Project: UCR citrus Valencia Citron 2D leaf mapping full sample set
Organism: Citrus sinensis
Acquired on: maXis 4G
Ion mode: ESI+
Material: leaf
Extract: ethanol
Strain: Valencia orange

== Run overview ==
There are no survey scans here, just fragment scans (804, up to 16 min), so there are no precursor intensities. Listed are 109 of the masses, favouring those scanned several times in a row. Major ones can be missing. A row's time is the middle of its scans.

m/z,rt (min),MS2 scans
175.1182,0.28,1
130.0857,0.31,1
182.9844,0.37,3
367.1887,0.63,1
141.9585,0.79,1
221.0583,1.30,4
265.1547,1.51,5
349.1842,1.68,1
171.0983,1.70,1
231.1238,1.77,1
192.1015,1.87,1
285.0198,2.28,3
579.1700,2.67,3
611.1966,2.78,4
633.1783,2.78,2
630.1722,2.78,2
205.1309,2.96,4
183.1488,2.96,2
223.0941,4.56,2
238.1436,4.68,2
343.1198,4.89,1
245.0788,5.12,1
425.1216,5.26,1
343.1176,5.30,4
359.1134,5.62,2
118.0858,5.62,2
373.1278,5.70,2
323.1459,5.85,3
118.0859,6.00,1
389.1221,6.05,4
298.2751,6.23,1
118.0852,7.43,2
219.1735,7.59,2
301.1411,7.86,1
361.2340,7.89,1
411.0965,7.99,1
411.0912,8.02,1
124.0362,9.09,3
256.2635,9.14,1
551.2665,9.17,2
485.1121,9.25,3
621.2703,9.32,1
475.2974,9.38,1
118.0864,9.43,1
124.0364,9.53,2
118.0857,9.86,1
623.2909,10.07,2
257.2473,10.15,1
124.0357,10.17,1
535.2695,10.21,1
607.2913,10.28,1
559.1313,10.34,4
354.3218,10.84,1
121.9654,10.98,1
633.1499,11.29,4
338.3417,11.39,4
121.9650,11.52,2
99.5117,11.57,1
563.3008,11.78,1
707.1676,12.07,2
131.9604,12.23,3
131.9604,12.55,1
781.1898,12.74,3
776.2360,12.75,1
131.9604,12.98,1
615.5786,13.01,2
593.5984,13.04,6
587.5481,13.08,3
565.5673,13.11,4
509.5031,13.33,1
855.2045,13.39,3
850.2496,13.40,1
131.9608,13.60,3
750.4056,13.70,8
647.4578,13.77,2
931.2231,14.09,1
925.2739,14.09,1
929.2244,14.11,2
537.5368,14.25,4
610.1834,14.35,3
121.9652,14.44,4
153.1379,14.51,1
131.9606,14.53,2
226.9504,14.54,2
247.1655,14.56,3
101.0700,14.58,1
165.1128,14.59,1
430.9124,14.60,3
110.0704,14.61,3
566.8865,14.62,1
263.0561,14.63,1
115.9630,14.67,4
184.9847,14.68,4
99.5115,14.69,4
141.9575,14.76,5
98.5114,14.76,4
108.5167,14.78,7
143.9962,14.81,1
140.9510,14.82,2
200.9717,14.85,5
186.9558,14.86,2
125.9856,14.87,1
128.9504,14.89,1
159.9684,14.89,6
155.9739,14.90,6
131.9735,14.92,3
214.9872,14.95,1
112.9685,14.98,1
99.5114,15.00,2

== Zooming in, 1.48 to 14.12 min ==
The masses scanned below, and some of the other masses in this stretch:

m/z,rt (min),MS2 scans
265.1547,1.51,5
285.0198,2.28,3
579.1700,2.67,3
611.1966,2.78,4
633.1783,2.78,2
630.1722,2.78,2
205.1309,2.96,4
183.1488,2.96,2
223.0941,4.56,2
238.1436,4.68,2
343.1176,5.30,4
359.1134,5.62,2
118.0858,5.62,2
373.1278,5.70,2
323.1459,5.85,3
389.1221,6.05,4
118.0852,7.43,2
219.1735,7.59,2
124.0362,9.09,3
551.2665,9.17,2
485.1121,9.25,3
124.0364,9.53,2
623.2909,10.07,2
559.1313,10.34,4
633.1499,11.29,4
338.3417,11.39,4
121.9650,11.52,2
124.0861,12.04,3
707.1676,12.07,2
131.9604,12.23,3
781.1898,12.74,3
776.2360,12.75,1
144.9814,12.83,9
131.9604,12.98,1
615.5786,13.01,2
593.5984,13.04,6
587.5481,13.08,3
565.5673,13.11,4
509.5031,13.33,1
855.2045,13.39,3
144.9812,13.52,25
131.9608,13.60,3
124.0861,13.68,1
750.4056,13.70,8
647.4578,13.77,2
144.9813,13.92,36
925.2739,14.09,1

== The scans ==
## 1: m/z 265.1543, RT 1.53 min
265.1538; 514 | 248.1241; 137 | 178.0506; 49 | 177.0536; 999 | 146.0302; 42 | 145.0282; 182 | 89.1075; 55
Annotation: [M+H]+ of C14H20N2O3: Feruloylputrescine, COc1cc(C=CC(=O)NCCCCN)ccc1O. (p = 0.95). Likely class: Cinnamic acids and derivatives.
Candidates for C14H20N2O3 [M+H]+, with the chance of each: Feruloylputrescine, COc1cc(C=CC(=O)NCCCCN)ccc1O 0.95; something else 0.05
Annotated peaks: 89.1075: C4H13N2+ (*NCCCCN); 145.0282: C9H5O2+; 177.0536: C10H9O3+ feruloyl acylium; 178.0506: C9H8NO3+ (loss of C5H13N); 265.1538: C14H21N2O3+ (precursor)

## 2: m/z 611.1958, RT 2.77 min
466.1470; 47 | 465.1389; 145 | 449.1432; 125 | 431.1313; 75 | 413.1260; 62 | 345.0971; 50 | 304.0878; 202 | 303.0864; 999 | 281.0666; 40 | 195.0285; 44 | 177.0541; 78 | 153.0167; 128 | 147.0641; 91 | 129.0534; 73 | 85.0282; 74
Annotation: [M+H]+ of C28H34O15: Neohesperidin, COc1ccc(C2CC(=O)c3c(O)cc(OC4OC(CO)C(O)C(O)C4OC4OC(C)C(O)C(O)C4O)cc3O2)cc1O, or an isomer much like it. (p = 0.96). Likely class: Flavonoids.
Annotated peaks: 85.0282: C4H5O2+; 129.0534: C6H9O3+; 147.0641: C6H11O4+; 153.0167: C7H5O4+; 177.0541: C10H9O3+; 195.0285: C9H7O5+; 281.0666: C13H13O7+; 303.0864: C16H15O6+; 345.0971: C18H17O7+; 413.1260: C15H25O13+; 431.1313: C22H23O9+; 449.1432: C22H25O10+; 465.1389: C22H25O11+

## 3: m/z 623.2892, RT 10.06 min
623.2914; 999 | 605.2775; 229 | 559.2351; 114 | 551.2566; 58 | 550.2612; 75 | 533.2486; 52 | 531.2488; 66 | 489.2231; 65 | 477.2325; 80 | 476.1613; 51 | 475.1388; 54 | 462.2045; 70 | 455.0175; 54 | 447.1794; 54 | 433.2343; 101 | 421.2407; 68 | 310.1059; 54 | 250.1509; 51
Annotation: Level 4: C33H39FN4O7 | [M+H]+.
Annotated peaks: 550.2612: C32H37FNO6+ (loss of CH3N3O); 551.2566: C31H36FN2O6+ (loss of C2H4N2O); 559.2351: C31H32FN4O5+; 605.2775: C33H38FN4O6+ (loss of H2O); 623.2914: C33H40FN4O7+ (precursor)

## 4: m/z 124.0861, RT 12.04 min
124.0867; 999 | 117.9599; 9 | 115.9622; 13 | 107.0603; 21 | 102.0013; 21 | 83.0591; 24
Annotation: Ion formula C6H10N3+; adduct and structure open. (p = 0.96).
Annotated peaks: 83.0591: C4H7N2+ (loss of C2H3N); 107.0603: C6H7N2+ (loss of NH3); 124.0867: C6H10N3+ (precursor)

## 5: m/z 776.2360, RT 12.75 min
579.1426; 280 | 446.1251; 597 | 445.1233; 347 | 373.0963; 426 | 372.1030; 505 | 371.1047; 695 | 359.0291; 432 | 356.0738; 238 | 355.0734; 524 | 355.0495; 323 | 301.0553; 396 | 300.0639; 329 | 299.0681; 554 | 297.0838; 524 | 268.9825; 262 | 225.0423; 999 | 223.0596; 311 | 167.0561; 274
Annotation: Likely siloxane background ion. This scan alone may not settle the call. (p = 0.93)

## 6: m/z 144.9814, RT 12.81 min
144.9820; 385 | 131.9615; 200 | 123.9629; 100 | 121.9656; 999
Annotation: Likely inorganic or metal-containing ion. (p = 0.80)

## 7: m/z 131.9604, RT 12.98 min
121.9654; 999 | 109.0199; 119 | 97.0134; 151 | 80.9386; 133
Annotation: Likely inorganic or metal-containing ion. This scan alone may not settle the call. (p = 0.75)

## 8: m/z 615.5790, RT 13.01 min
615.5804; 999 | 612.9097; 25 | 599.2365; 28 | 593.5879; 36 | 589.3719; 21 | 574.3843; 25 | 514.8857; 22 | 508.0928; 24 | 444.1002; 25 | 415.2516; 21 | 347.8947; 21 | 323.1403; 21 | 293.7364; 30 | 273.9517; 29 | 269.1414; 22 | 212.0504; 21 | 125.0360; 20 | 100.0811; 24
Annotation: Best ion formula, uncertain: C38H76N2NaO2+. Another ion of the same compound would help confirm this.

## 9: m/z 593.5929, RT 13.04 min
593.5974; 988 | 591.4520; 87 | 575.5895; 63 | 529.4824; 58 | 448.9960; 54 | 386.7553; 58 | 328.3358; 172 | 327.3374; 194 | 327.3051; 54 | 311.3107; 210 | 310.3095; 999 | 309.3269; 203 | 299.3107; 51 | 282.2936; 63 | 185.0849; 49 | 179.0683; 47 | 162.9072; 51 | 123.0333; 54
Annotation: Ion C38H77N2O2+, likely [M+H]+ of C38H76N2O2; structure open. This scan alone may not settle the call. (p = 0.74).
Candidates for C38H76N2O2 [M+H]+, with the chance of each: CCCCCCCCCCCCCCCCCC(=O)NCCNC(=O)CCCCCCCCCCCCCCCCC 0.36; CC(C)CCCCCCCCCCCCCCC(=O)NCCNC(=O)CCCCCCCCCCCCCCC(C)C 0.04; something else 0.60
Annotated peaks: 309.3269: C20H41N2+; 310.3095: C20H40NO+; 327.3374: C20H43N2O+; 575.5895: C38H75N2O+ (loss of H2O); 593.5974: C38H77N2O2+ (precursor)

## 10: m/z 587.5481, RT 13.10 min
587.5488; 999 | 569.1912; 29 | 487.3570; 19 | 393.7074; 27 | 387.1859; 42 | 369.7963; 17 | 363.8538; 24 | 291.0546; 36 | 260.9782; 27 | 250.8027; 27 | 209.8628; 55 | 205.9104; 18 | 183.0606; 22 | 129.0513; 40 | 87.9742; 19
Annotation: Ion formula C36H72N2NaO2+; adduct and structure open. Another ion of the same compound would help confirm this.

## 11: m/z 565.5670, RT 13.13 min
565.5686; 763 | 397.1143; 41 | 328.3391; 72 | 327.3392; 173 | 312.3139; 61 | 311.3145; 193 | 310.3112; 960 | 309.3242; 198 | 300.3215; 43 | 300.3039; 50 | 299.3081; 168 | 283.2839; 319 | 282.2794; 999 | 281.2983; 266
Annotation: Likely N-[2-(hexadecanoylamino)ethyl]octadecanamide, CCCCCCCCCCCCCCCCCC(=O)NCCNC(=O)CCCCCCCCCCCCCCC or a close isomer (C36H72N2O2, [M+H]+). (p = 0.72).
Annotated peaks: 282.2794: C18H36NO+; 309.3242: C20H41N2+; 310.3112: C20H40NO+; 565.5686: C36H73N2O2+ (precursor)

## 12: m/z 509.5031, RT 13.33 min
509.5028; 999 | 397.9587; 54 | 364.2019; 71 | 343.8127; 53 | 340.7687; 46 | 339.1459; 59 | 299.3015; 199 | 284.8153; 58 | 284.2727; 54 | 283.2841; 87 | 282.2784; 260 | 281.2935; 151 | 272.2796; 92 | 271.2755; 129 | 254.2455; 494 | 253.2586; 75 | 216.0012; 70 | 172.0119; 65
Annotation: [M+H]+ of C32H64N2O2; a weak lead is N-[2-(tetradecanoylamino)ethyl]hexadecanamide, CCCCCCCCCCCCCCCC(=O)NCCNC(=O)CCCCCCCCCCCCC or something close to it. This scan alone may not settle the call. (p = 0.62).
Annotated peaks: 254.2455: C16H32NO+; 271.2755: C16H35N2O+; 281.2935: C18H37N2+; 282.2784: C18H36NO+; 509.5028: C32H65N2O2+ (precursor)

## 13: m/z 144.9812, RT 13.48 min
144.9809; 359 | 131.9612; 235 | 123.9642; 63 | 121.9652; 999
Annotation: Likely inorganic or metal-containing ion. (p = 0.80)

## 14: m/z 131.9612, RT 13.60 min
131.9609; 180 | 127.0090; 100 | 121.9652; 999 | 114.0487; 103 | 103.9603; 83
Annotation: Likely inorganic or metal-containing ion. This scan alone may not settle the call. (p = 0.75)

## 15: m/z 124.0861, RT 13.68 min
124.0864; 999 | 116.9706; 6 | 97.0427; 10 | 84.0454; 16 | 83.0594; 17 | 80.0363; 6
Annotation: Ion formula C6H10N3+; adduct and structure open. This scan alone may not settle the call.

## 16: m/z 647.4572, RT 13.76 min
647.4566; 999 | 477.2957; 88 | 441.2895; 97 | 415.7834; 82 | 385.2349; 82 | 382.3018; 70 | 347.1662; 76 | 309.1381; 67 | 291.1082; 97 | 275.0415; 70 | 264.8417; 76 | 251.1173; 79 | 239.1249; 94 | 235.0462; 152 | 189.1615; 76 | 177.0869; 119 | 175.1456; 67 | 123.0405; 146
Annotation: Best ion formula, uncertain: C42H64O3P+. This scan alone may not settle the call.

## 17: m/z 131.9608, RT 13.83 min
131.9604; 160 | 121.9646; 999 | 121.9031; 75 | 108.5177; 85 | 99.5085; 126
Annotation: Likely inorganic or metal-containing ion. This scan alone may not settle the call. (p = 0.66)

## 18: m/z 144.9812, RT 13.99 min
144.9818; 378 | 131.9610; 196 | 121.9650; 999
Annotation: Likely inorganic or metal-containing ion. (p = 0.80)

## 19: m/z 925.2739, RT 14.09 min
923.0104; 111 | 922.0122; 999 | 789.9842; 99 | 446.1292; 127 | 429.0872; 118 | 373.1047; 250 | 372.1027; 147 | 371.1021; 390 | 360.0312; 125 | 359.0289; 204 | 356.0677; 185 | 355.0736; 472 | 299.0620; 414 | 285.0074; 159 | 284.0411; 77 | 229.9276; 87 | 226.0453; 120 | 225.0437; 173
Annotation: Likely siloxane background ion. This scan alone may not settle the call. (p = 0.93)

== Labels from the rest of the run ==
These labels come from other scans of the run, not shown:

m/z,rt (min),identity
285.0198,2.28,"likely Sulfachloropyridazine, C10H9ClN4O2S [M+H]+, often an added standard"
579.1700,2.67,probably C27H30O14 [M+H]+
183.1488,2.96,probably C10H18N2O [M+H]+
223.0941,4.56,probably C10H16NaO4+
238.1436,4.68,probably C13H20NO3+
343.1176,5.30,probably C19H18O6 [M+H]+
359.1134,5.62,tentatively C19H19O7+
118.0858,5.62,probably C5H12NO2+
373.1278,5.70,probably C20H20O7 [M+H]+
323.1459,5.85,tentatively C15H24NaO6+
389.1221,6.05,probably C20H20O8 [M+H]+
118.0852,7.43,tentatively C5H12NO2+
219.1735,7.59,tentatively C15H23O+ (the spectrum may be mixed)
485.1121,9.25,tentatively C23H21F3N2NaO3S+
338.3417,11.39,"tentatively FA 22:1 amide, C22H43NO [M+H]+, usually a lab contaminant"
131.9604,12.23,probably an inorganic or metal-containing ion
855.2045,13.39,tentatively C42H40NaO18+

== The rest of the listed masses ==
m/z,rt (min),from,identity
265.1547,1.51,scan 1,"Feruloylputrescine, C14H20N2O3 [M+H]+"
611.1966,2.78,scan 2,"Neohesperidin or an isomer, C28H34O15 [M+H]+"
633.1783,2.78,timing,probably [M+Na]+ of the molecule that gives 611.1966 (Neohesperidin or an isomer)
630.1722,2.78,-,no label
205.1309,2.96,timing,probably [M+Na]+ of the molecule that gives 183.1488 (C10H18N2O)
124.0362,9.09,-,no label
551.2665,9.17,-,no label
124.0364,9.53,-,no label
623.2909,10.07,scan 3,probably C33H39FN4O7 [M+H]+
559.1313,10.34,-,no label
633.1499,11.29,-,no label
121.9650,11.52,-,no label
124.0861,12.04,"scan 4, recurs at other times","C6H10N3+ (perhaps background, or a peak's tail)"
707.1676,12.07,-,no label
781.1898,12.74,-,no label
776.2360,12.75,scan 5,probably a siloxane background ion
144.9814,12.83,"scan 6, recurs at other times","probably an inorganic or metal-containing ion (perhaps background, or a peak's tail)"
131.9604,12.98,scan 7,probably an inorganic or metal-containing ion
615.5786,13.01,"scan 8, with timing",probably [M+Na]+ of the molecule that gives 593.5984 (C38H76N2O2)
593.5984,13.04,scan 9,probably C38H76N2O2 [M+H]+
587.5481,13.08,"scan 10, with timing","probably [M+Na]+ of the molecule that gives 565.5673 (likely N-[2-(hexadecanoylamino)ethyl]octadecanamide or an isomer), usually a lab contaminant"
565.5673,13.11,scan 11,"likely N-[2-(hexadecanoylamino)ethyl]octadecanamide or an isomer, C36H72N2O2 [M+H]+, usually a lab contaminant"
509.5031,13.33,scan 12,"tentatively N-[2-(tetradecanoylamino)ethyl]hexadecanamide or an isomer, C32H64N2O2 [M+H]+, usually a lab contaminant"
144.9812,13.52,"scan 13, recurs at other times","probably an inorganic or metal-containing ion (perhaps background, or a peak's tail)"
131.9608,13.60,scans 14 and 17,probably an inorganic or metal-containing ion
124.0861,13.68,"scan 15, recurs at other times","probably C6H10N3+ (perhaps background, or a peak's tail)"
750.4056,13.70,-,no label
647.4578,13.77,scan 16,tentatively C42H64O3P+
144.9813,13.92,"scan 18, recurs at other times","probably an inorganic or metal-containing ion (perhaps background, or a peak's tail)"
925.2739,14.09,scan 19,probably a siloxane background ion

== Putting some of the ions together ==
- At 2.78 min, 2 masses probably come from one molecule, Neohesperidin or an isomer (C28H34O15): 611.1966 [M+H]+ and 633.1783 [M+Na]+.
- At 2.96 min, 2 masses probably come from one molecule, C10H18N2O: 183.1488 [M+H]+ and 205.1309 [M+Na]+.
- At 13.04 min, 2 masses probably come from one molecule, C38H76N2O2: 593.5984 [M+H]+ and 615.5786 [M+Na]+.
- At 13.11 min, 2 masses probably come from one molecule, likely N-[2-(hexadecanoylamino)ethyl]octadecanamide or an isomer (C36H72N2O2), usually a lab contaminant: 565.5673 [M+H]+ and 587.5481 [M+Na]+.